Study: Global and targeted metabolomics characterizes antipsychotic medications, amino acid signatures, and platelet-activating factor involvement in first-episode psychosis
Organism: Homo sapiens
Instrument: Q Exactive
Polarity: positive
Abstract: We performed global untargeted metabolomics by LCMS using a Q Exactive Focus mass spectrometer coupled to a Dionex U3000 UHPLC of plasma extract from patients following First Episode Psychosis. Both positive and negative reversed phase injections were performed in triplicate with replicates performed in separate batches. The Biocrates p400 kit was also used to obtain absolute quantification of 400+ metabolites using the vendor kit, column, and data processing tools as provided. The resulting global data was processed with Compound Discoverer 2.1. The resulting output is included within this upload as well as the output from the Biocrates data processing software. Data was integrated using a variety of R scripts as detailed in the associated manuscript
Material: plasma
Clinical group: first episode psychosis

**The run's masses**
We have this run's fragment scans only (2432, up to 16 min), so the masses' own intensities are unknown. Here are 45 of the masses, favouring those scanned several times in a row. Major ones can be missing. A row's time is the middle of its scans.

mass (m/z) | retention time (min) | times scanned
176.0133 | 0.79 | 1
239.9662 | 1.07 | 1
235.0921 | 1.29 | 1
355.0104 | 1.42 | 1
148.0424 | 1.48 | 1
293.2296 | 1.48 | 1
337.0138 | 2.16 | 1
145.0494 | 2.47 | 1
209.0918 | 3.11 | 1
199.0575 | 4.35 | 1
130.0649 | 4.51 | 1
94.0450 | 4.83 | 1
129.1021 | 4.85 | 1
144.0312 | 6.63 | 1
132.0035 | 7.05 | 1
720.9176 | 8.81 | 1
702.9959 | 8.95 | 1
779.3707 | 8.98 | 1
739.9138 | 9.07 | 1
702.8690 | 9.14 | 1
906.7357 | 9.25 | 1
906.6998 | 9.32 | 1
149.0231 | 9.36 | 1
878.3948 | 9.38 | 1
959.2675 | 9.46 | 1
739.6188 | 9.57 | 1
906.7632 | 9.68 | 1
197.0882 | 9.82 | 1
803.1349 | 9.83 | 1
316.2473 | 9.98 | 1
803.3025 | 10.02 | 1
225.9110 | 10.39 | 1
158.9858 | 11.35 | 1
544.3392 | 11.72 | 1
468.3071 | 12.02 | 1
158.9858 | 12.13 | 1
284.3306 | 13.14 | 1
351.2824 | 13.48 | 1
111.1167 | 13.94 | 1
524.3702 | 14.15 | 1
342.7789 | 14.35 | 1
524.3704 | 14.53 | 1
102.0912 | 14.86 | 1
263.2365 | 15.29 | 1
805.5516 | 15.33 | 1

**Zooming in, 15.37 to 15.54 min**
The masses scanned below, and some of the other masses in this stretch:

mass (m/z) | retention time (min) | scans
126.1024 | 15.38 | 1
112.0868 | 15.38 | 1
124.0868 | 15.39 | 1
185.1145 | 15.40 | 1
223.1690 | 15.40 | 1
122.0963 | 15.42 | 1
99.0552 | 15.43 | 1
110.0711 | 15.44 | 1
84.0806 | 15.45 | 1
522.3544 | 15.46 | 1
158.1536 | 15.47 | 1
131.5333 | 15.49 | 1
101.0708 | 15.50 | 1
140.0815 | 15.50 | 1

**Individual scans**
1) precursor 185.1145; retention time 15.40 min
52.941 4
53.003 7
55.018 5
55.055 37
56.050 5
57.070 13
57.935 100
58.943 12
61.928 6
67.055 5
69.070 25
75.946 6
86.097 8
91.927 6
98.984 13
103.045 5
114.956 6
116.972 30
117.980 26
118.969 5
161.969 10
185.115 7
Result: Small ions: 57.070 C4H9+. Formula: undetermined. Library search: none.

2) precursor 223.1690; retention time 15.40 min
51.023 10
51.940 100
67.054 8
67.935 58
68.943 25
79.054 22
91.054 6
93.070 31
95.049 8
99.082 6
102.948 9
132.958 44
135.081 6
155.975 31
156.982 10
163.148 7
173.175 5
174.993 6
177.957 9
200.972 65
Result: Ion C14H23O2+, likely [M+H]+ of C14H22O2; structure open. Some main peaks are unassigned, so the spectrum may be mixed.

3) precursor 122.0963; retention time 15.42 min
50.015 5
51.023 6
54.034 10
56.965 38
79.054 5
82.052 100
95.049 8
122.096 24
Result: Ion C8H12N+, likely [M+H]+ of C8H11N; structure open. Some main peaks are unassigned, so the spectrum may be mixed.

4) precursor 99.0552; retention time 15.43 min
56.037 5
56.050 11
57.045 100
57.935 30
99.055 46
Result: Ion formula probably C4H7N2O+. (p = 0.76).
Annotated peaks: 56.050: C3H6N+; 57.045: C2H5N2+; 99.055: C4H7N2O+ precursor

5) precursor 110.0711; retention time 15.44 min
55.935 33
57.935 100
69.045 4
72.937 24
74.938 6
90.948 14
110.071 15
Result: Likely inorganic or metal-containing ion. (p = 0.80)

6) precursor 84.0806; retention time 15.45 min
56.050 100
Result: Ion C5H10N+, likely [M+H]+ of C5H9N; structure open. A better scan would help confirm this. (p = 0.86).
Structure candidates for C5H9N [M+H]+, most likely first: 2-Methylbutyronitrile, CCC(C)C#N (0.11); 1-methyl-1-azaspiro[2.2]pentane, CN1CC12CC2 (0.04); 2,4-dimethyl-1,2-dihydroazete, CC1=CC(C)N1 (0.04); none of these (0.81)
Annotated peaks: 56.050: C3H6N+

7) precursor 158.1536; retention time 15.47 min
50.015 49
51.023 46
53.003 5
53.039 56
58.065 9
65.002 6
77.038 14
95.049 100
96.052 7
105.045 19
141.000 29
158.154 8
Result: Ion formula probably C9H20NO+. The call may need more than this one scan.

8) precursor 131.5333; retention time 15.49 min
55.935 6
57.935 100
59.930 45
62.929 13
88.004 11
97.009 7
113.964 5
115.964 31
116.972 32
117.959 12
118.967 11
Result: Likely inorganic or metal-containing ion. (p = 0.80)

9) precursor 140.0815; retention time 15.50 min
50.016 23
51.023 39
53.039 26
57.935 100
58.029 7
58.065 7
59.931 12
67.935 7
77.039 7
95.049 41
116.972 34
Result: The ion is C6H10N3O+. Some main peaks are unassigned, so the spectrum may be mixed.

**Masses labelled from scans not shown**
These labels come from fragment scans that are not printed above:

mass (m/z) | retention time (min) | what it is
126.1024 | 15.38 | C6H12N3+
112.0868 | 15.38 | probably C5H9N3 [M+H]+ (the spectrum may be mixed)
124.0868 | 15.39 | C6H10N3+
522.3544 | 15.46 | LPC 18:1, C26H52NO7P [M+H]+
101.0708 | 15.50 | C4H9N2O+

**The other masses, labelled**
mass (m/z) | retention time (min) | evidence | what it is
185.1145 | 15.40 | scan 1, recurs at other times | unknown (perhaps background, or a peak's tail)
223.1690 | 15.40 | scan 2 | probably C14H22O2 [M+H]+ (the spectrum may be mixed)
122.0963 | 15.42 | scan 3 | probably C8H11N [M+H]+ (the spectrum may be mixed)
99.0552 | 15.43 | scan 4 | tentatively C4H7N2O+
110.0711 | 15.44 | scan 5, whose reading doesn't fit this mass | unknown
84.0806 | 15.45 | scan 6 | probably C5H9N [M+H]+
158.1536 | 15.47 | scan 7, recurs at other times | tentatively C9H20NO+ (perhaps background, or a peak's tail)
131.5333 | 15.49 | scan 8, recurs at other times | probably an inorganic or metal-containing ion (perhaps background, or a peak's tail)
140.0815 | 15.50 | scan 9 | probably C6H10N3O+ (the spectrum may be mixed)